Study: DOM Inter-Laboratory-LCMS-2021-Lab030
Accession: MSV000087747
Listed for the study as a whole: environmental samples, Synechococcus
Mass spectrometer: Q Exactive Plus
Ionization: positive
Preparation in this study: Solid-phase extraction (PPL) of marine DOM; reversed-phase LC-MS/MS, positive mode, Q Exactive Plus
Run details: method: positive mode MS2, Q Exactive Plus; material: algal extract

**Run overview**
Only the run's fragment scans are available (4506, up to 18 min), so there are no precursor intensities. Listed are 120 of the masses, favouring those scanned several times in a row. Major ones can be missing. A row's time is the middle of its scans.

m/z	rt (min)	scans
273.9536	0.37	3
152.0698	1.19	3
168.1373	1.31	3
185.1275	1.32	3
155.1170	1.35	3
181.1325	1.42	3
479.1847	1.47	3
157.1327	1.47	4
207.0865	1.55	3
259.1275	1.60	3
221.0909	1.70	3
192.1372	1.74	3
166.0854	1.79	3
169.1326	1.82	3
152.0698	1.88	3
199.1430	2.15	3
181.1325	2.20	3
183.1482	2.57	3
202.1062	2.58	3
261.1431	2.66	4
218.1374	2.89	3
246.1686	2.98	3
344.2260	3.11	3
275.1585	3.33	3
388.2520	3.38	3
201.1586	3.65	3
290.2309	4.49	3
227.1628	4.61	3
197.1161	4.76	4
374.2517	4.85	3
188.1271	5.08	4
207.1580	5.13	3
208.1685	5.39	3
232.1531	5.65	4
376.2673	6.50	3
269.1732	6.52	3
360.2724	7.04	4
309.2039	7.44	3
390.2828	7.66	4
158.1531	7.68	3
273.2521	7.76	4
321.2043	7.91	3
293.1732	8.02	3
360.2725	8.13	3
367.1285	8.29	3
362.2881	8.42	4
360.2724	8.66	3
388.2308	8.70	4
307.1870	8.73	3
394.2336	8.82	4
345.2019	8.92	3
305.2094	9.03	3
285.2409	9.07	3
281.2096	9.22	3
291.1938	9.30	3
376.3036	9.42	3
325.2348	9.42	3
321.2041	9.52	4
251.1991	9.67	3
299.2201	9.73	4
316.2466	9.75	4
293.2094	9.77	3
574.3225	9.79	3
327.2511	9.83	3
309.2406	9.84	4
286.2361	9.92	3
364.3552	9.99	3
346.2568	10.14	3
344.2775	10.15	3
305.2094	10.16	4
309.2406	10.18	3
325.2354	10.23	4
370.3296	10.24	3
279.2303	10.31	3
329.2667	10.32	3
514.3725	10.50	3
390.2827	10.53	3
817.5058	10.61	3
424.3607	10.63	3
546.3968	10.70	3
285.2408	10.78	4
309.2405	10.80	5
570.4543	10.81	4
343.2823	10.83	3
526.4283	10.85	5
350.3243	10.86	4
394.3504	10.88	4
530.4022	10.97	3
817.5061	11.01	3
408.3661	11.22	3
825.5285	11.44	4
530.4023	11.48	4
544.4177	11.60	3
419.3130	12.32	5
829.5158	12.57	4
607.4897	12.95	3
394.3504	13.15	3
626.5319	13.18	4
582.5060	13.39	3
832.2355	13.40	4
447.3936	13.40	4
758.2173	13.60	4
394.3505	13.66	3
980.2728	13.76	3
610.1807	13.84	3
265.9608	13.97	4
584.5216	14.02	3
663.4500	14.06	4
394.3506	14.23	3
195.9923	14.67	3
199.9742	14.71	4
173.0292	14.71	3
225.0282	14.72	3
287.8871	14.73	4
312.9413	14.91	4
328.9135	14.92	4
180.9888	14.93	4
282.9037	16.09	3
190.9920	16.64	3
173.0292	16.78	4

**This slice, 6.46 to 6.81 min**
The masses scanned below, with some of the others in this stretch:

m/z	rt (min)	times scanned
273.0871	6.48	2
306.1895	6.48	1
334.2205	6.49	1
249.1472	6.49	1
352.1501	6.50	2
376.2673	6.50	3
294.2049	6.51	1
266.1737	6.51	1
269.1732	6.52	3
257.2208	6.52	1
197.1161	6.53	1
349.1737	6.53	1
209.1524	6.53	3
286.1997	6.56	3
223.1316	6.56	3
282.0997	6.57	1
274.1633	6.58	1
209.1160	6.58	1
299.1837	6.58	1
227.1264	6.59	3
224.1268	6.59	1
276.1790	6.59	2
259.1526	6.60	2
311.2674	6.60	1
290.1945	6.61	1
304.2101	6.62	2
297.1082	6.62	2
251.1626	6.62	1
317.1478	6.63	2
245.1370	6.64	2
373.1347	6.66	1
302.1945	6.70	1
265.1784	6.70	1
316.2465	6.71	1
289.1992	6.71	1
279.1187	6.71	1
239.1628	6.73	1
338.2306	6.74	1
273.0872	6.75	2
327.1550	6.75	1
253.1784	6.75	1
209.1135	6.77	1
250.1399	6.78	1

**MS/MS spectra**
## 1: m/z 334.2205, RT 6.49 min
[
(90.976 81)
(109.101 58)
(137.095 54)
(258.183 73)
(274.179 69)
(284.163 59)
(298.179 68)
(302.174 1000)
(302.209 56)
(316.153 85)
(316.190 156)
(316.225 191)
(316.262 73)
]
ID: Tentative composition C16H32NO6+. Another ion of the same compound would help confirm this.

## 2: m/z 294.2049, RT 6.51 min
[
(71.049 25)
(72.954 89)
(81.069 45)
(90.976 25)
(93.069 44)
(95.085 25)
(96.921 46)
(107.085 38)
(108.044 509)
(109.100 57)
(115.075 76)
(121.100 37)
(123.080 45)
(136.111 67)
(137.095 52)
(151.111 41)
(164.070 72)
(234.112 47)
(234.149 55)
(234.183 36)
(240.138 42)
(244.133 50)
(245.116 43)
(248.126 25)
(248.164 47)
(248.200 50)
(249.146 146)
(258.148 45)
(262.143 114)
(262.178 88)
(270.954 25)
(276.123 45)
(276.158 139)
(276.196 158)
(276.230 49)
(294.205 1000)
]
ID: Likely formula C17H27NO3 ([M+H]+, ion C17H28NO3+).
Fragment ions: 294.205 C17H28NO3+ (precursor); 262.178 C16H24NO2+ (loss of CH4O); 249.146 C15H21O3+ (loss of C2H7N); 248.200 C16H26NO+ (loss of CH2O2); 248.164 C15H22NO2+ (loss of C2H6O); 234.183 C15H24NO+ (loss of C2H4O2); 164.070 C9H10NO2+; 151.111 C10H15O+; 137.095 C9H13O+; 136.111 C9H14N+; 123.080 C8H11O+; 121.100 C9H13+; 115.075 C6H11O2+; 109.100 C8H13+; 108.044 C6H6NO+; 107.085 C8H11+; 95.085 C7H11+; 93.069 C7H9+; 81.069 C6H9+; 71.049 C4H7O+

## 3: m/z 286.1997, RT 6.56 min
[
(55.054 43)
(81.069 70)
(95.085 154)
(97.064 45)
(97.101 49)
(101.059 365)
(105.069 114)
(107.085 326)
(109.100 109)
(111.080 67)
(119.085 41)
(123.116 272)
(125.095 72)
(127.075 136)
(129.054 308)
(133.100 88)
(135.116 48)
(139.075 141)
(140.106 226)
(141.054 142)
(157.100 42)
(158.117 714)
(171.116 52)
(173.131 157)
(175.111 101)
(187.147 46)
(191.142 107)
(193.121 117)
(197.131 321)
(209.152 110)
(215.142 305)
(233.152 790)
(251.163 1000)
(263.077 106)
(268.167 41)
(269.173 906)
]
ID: Ion formula C15H28NO4+; adduct and structure open.
Fragment ions: 269.173 C15H25O4+ (loss of NH3); 251.163 C15H23O3+ (loss of H2O + NH3); 233.152 C15H21O2+ (loss of 2 H2O + NH3); 215.142 C15H19O+; 209.152 C13H21O2+ (loss of C2H7NO2); 197.131 C15H17+; 193.121 C12H17O2+; 191.142 C13H19O+; 187.147 C14H19+; 175.111 C12H15O+; 173.131 C13H17+; 171.116 C13H15+; 158.117 C8H16NO2+; 157.100 C12H13+; 141.054 C7H9O3+; 139.075 C8H11O2+; 135.116 C10H15+; 133.100 C10H13+; 129.054 C6H9O3+; 127.075 C7H11O2+; 125.095 C8H13O+; 123.116 C9H15+; 119.085 C9H11+; 111.080 C7H11O+; 109.100 C8H13+; 107.085 C8H11+; 105.069 C8H9+; 101.059 C5H9O2+; 97.101 C7H13+; 97.064 C6H9O+; 95.085 C7H11+; 81.069 C6H9+; 55.054 C4H7+

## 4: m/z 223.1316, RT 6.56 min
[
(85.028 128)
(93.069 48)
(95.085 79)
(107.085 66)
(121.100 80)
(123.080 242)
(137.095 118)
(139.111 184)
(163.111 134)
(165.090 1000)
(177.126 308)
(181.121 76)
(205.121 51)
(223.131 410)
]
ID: Ion formula C13H19O3+; adduct and structure open.
Fragment ions: 223.131 C13H19O3+ (precursor); 205.121 C13H17O2+ (loss of H2O); 181.121 C11H17O2+ (loss of C2H2O); 177.126 C12H17O+ (loss of CH2O2); 165.090 C10H13O2+ (loss of C3H6O); 163.111 C11H15O+ (loss of C2H4O2); 139.111 C9H15O+ (loss of C4H4O2); 137.095 C9H13O+ (loss of C4H6O2); 123.080 C8H11O+; 121.100 C9H13+; 107.085 C8H11+; 95.085 C7H11+; 93.069 C7H9+; 85.028 C4H5O2+

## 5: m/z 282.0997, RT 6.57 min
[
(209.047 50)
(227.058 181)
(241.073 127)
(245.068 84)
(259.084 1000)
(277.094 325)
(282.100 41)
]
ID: Reads as metal adduct ion.

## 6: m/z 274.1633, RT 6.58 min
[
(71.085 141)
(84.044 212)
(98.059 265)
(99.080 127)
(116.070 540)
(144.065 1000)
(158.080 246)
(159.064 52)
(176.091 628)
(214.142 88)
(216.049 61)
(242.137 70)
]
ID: Likely Glu-C8:0, CCCCCCCC(=O)NC(CCC(=O)O)C(=O)O or a close isomer (C13H23NO5, [M+H]+). Class: Carboxylic acids and derivatives.
Fragment ions: 242.137 C12H20NO4+ (loss of CH4O); 214.142 C11H20NO3+ (loss of C2H4O2); 176.091 C7H14NO4+ (loss of C6H10O); 159.064 C7H11O4+; 158.080 C7H12NO3+; 144.065 C6H10NO3+; 116.070 C5H10NO2+; 99.080 C6H11O+; 98.059 C5H8NO+; 84.044 C4H6NO+; 71.085 C5H11+

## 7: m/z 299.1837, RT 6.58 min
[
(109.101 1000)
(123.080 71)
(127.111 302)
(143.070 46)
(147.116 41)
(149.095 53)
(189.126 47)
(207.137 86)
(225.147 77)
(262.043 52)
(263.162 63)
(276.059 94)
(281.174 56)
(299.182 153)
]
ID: Ion formula C16H27O5+; adduct and structure open. This scan alone may not settle the call.
Fragment ions: 299.182 C16H27O5+ (precursor); 281.174 C16H25O4+ (loss of H2O); 263.162 C16H23O3+ (loss of 2 H2O); 225.147 C13H21O3+ (loss of C3H6O2); 207.137 C13H19O2+ (loss of C3H8O3); 189.126 C13H17O+; 149.095 C10H13O+; 147.116 C11H15+; 143.070 C7H11O3+; 127.111 C8H15O+; 123.080 C8H11O+; 109.101 C8H13+

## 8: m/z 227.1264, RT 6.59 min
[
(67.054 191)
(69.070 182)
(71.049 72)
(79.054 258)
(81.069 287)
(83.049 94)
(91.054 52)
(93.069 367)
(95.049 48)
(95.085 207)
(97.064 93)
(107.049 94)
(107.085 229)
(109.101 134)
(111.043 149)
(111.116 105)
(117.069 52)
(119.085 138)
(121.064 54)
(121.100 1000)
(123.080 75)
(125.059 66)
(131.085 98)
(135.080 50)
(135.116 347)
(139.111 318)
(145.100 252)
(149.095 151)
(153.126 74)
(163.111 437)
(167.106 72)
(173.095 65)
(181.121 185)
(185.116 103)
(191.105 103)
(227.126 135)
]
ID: Ion formula C12H19O4+; adduct and structure open.
Fragment ions: 227.126 C12H19O4+ (precursor); 191.105 C12H15O2+ (loss of 2 H2O); 185.116 C10H17O3+ (loss of C2H2O); 181.121 C11H17O2+ (loss of CH2O2); 173.095 C12H13O+ (loss of 3 H2O); 167.106 C10H15O2+ (loss of C2H4O2); 163.111 C11H15O+ (loss of CH2O2 + H2O); 153.126 C10H17O+ (loss of C2H2O3); 149.095 C10H13O+ (loss of C2H6O3); 145.100 C11H13+; 139.111 C9H15O+ (loss of C3H4O3); 135.116 C10H15+ (loss of C2H4O4); 135.080 C9H11O+ (loss of C3H8O3); 131.085 C10H11+; 125.059 C7H9O2+; 123.080 C8H11O+; 121.100 C9H13+; 121.064 C8H9O+; 119.085 C9H11+; 117.069 C9H9+; 111.116 C8H15+; 111.043 C6H7O2+; 109.101 C8H13+; 107.085 C8H11+; 107.049 C7H7O+; 97.064 C6H9O+; 95.085 C7H11+; 95.049 C6H7O+; 93.069 C7H9+; 91.054 C7H7+; 83.049 C5H7O+; 81.069 C6H9+; 79.054 C6H7+; 71.049 C4H7O+; 69.070 C5H9+; 67.054 C5H7+

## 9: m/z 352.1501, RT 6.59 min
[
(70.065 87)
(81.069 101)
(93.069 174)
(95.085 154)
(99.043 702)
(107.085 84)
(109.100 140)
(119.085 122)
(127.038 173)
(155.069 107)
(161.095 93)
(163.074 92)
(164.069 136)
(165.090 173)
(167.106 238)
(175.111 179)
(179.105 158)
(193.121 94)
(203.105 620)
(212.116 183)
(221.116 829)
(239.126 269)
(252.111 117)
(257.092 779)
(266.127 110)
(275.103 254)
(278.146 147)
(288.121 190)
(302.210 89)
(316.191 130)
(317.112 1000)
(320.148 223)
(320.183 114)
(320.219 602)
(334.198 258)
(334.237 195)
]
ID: Tentative composition C15H27ClNO6+.
Fragment ions: 317.112 C15H22ClO5+ (loss of H2O + NH3); 275.103 C13H20ClO4+ (loss of C2H7NO2); 257.092 C13H18ClO3+; 239.126 C13H19O4+; 221.116 C13H17O3+; 203.105 C13H15O2+; 193.121 C12H17O2+; 179.105 C11H15O2+; 175.111 C12H15O+; 167.106 C10H15O2+; 165.090 C10H13O2+; 164.069 C9H10NO2+; 163.074 C10H11O2+; 161.095 C11H13O+; 155.069 C8H11O3+; 127.038 C6H7O3+; 119.085 C9H11+; 109.100 C8H13+; 107.085 C8H11+; 99.043 C5H7O2+; 95.085 C7H11+; 93.069 C7H9+; 81.069 C6H9+

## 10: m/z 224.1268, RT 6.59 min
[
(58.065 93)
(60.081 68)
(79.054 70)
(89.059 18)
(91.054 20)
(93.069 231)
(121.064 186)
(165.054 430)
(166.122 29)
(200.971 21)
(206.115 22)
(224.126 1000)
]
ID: Ion formula C12H18NO3+; adduct and structure open.
Fragment ions: 224.126 C12H18NO3+ (precursor); 206.115 C12H16NO2+ (loss of H2O); 166.122 C10H16NO+ (loss of C2H2O2); 165.054 C9H9O3+ (loss of C3H9N); 121.064 C8H9O+; 93.069 C7H9+; 91.054 C7H7+; 79.054 C6H7+; 60.081 C3H10N+; 58.065 C3H8N+

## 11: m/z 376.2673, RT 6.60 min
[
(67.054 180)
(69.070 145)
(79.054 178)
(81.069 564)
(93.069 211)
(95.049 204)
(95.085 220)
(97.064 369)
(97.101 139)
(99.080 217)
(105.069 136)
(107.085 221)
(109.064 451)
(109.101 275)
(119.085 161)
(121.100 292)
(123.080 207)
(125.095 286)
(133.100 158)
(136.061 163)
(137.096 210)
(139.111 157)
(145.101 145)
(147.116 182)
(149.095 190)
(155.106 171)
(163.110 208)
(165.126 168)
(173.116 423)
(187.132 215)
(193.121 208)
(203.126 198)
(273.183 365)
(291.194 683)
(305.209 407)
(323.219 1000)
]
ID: Likely formula C19H34O6 ([M+NH4]+, ion C19H38NO6+).
Fragment ions: 323.219 C19H31O4+ (loss of 2 H2O + NH3); 305.209 C19H29O3+; 291.194 C18H27O3+; 273.183 C18H25O2+; 203.126 C10H19O4+; 193.121 C12H17O2+; 187.132 C10H19O3+; 173.116 C9H17O3+; 165.126 C11H17O+; 163.110 C11H15O+; 155.106 C9H15O2+; 149.095 C10H13O+; 147.116 C11H15+; 145.101 C11H13+; 139.111 C9H15O+; 137.096 C9H13O+; 133.100 C10H13+; 125.095 C8H13O+; 123.080 C8H11O+; 121.100 C9H13+; 119.085 C9H11+; 109.101 C8H13+; 109.064 C7H9O+; 107.085 C8H11+; 105.069 C8H9+; 99.080 C6H11O+; 97.101 C7H13+; 97.064 C6H9O+; 95.085 C7H11+; 95.049 C6H7O+; 93.069 C7H9+; 81.069 C6H9+; 79.054 C6H7+; 69.070 C5H9+; 67.054 C5H7+

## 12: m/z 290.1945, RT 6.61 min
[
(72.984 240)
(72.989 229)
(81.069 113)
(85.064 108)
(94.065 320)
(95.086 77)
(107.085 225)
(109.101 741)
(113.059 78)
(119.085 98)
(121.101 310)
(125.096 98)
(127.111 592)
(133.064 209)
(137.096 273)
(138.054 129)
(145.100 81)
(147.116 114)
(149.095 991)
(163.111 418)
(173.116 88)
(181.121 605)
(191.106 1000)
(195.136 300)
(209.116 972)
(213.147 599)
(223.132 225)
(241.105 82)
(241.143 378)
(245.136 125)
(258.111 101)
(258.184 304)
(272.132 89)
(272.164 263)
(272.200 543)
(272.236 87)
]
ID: Ion formula C14H28NO5+; adduct and structure open.
Fragment ions: 245.136 C12H21O5+ (loss of C2H7N); 241.143 C13H21O4+; 223.132 C13H19O3+; 213.147 C12H21O3+ (loss of C2H7NO2); 209.116 C12H17O3+; 195.136 C12H19O2+; 191.106 C12H15O2+; 181.121 C11H17O2+; 173.116 C9H17O3+; 163.111 C11H15O+; 149.095 C10H13O+; 147.116 C11H15+; 145.100 C11H13+; 137.096 C9H13O+; 133.064 C9H9O+; 127.111 C8H15O+; 125.096 C8H13O+; 121.101 C9H13+; 119.085 C9H11+; 113.059 C6H9O2+; 109.101 C8H13+; 107.085 C8H11+; 95.086 C7H11+; 85.064 C5H9O+; 81.069 C6H9+

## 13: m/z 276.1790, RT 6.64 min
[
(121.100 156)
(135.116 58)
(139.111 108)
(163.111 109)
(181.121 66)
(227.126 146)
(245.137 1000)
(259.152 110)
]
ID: Ion formula C13H26NO5+; adduct and structure open.
Fragment ions: 259.152 C13H23O5+ (loss of NH3); 245.137 C12H21O5+ (loss of CH5N); 227.126 C12H19O4+; 181.121 C11H17O2+; 163.111 C11H15O+; 139.111 C9H15O+; 135.116 C10H15+; 121.100 C9H13+

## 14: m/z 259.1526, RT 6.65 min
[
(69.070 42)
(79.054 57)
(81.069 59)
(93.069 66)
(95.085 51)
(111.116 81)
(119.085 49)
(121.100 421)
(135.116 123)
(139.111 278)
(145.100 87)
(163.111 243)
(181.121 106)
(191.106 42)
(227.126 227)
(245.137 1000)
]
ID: Likely formula C13H22O5 ([M+H]+, ion C13H23O5+).
Fragment ions: 245.137 C12H21O5+ (loss of CH2); 227.126 C12H19O4+ (loss of CH4O); 191.106 C12H15O2+; 181.121 C11H17O2+ (loss of C2H6O3); 163.111 C11H15O+; 145.100 C11H13+; 139.111 C9H15O+; 135.116 C10H15+; 121.100 C9H13+; 119.085 C9H11+; 111.116 C8H15+; 95.085 C7H11+; 93.069 C7H9+; 81.069 C6H9+; 79.054 C6H7+; 69.070 C5H9+

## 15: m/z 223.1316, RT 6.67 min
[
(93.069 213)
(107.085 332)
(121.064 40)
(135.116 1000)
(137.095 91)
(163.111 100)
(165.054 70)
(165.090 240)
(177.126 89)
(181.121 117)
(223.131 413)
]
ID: Likely formula C13H18O3 ([M+H]+, ion C13H19O3+).
Fragment ions: 223.131 C13H19O3+ (precursor); 181.121 C11H17O2+ (loss of C2H2O); 177.126 C12H17O+ (loss of CH2O2); 165.090 C10H13O2+ (loss of C3H6O); 165.054 C9H9O3+ (loss of C4H10); 163.111 C11H15O+ (loss of C2H4O2); 137.095 C9H13O+ (loss of C4H6O2); 135.116 C10H15+ (loss of C3H4O3); 121.064 C8H9O+; 107.085 C8H11+; 93.069 C7H9+

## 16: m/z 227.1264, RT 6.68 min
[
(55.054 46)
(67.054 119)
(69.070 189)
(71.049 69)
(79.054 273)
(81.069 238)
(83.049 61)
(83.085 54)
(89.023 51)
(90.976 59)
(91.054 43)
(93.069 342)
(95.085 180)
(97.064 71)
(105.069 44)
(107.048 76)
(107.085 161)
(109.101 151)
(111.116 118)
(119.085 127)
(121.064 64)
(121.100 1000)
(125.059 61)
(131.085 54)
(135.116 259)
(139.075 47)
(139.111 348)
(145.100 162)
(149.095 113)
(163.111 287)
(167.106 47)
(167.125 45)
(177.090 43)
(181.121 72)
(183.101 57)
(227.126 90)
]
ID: Ion formula C12H19O4+; adduct and structure open.
Fragment ions: 227.126 C12H19O4+ (precursor); 183.101 C10H15O3+ (loss of C2H4O); 181.121 C11H17O2+ (loss of CH2O2); 177.090 C11H13O2+; 167.106 C10H15O2+ (loss of C2H4O2); 163.111 C11H15O+ (loss of CH2O2 + H2O); 149.095 C10H13O+ (loss of C2H6O3); 145.100 C11H13+; 139.111 C9H15O+ (loss of C3H4O3); 139.075 C8H11O2+ (loss of C4H8O2); 135.116 C10H15+ (loss of C2H4O4); 131.085 C10H11+; 125.059 C7H9O2+; 121.100 C9H13+; 121.064 C8H9O+; 119.085 C9H11+; 111.116 C8H15+; 109.101 C8H13+; 107.085 C8H11+; 107.048 C7H7O+; 105.069 C8H9+; 97.064 C6H9O+; 95.085 C7H11+; 93.069 C7H9+; 91.054 C7H7+; 89.023 C3H5O3+; 83.085 C6H11+; 83.049 C5H7O+; 81.069 C6H9+; 79.054 C6H7+; 71.049 C4H7O+; 69.070 C5H9+; 67.054 C5H7+; 55.054 C4H7+

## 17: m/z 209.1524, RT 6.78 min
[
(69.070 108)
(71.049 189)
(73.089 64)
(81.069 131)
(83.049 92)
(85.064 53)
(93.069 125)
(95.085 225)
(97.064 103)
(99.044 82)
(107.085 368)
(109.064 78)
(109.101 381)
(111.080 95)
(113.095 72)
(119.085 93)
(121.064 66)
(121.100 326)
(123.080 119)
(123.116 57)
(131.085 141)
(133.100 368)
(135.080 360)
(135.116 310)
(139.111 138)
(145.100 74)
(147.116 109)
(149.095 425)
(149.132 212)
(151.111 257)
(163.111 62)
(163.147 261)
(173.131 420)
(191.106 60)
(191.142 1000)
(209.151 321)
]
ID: Ion formula C13H21O2+; adduct and structure open.
Fragment ions: 209.151 C13H21O2+ (precursor); 191.142 C13H19O+ (loss of H2O); 173.131 C13H17+ (loss of 2 H2O); 163.147 C12H19+ (loss of CH2O2); 163.111 C11H15O+ (loss of C2H6O); 151.111 C10H15O+ (loss of C3H6O); 149.132 C11H17+ (loss of C2H4O2); 149.095 C10H13O+ (loss of C3H8O); 147.116 C11H15+ (loss of C2H6O2); 145.100 C11H13+; 139.111 C9H15O+ (loss of C4H6O); 135.116 C10H15+ (loss of C3H6O2); 135.080 C9H11O+ (loss of C4H10O); 133.100 C10H13+ (loss of C3H8O2); 131.085 C10H11+; 123.116 C9H15+ (loss of C4H6O2); 123.080 C8H11O+ (loss of C5H10O); 121.100 C9H13+ (loss of C4H8O2); 121.064 C8H9O+ (loss of C5H12O); 119.085 C9H11+ (loss of C4H10O2); 113.095 C7H13O+ (loss of C6H8O); 111.080 C7H11O+ (loss of C6H10O); 109.101 C8H13+; 109.064 C7H9O+; 107.085 C8H11+; 99.044 C5H7O2+; 97.064 C6H9O+; 95.085 C7H11+; 93.069 C7H9+; 85.064 C5H9O+; 83.049 C5H7O+; 81.069 C6H9+; 71.049 C4H7O+; 69.070 C5H9+

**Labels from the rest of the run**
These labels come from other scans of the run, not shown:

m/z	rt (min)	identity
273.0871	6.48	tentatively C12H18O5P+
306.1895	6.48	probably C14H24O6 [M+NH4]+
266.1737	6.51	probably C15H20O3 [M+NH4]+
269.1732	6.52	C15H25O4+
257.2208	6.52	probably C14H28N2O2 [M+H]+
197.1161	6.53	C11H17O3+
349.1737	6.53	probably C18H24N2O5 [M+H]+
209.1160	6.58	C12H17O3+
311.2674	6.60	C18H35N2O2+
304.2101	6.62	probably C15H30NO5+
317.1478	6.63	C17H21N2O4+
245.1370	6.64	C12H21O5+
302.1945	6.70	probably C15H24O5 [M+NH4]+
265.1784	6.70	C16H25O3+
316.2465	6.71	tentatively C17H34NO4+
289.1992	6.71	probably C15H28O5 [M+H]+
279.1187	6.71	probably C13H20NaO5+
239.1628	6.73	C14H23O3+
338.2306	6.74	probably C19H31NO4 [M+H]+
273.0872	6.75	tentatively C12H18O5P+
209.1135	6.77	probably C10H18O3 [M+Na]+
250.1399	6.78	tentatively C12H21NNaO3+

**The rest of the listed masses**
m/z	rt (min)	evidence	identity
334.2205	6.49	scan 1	tentatively C16H32NO6+
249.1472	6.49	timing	probably [M+H]+ of the molecule that gives 266.1737 (C15H20O3)
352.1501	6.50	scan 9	tentatively C15H27ClNO6+
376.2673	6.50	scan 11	probably C19H34O6 [M+NH4]+
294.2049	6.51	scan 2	probably C17H27NO3 [M+H]+
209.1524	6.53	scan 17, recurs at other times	C13H21O2+ (perhaps background, or a peak's tail)
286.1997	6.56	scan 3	C15H28NO4+
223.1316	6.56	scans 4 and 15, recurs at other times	probably C13H18O3 [M+H]+ (perhaps background, or a peak's tail)
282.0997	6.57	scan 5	probably a metal adduct ion
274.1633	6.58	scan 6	likely Glu-C8:0 or an isomer, C13H23NO5 [M+H]+
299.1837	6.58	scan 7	probably C16H27O5+
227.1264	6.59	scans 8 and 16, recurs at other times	C12H19O4+ (perhaps background, or a peak's tail)
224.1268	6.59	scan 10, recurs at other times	C12H18NO3+ (perhaps background, or a peak's tail)
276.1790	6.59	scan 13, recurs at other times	C13H26NO5+ (perhaps background, or a peak's tail)
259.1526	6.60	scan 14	probably C13H22O5 [M+H]+
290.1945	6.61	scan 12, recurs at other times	C14H28NO5+ (perhaps background, or a peak's tail)
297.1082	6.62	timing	probably [M+K]+ of the molecule that gives 259.1526 (C13H22O5)
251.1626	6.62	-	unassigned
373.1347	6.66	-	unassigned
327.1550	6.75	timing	probably [M+K]+ of the molecule that gives 289.1992 (C15H28O5)
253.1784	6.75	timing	probably [M+H-2H2O]+ of the molecule that gives 289.1992 (C15H28O5)

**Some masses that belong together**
- At 6.51 min, 2 masses probably come from one molecule, C15H20O3: 266.1737 [M+NH4]+ and 249.1472 [M+H]+.
- At 6.60 min, 2 masses probably come from one molecule, C13H22O5: 259.1526 [M+H]+ and 297.1082 [M+K]+.
- At 6.71 min, 3 masses probably come from one molecule, C15H28O5: 289.1992 [M+H]+, 327.1550 [M+K]+ and 253.1784 [M+H-2H2O]+.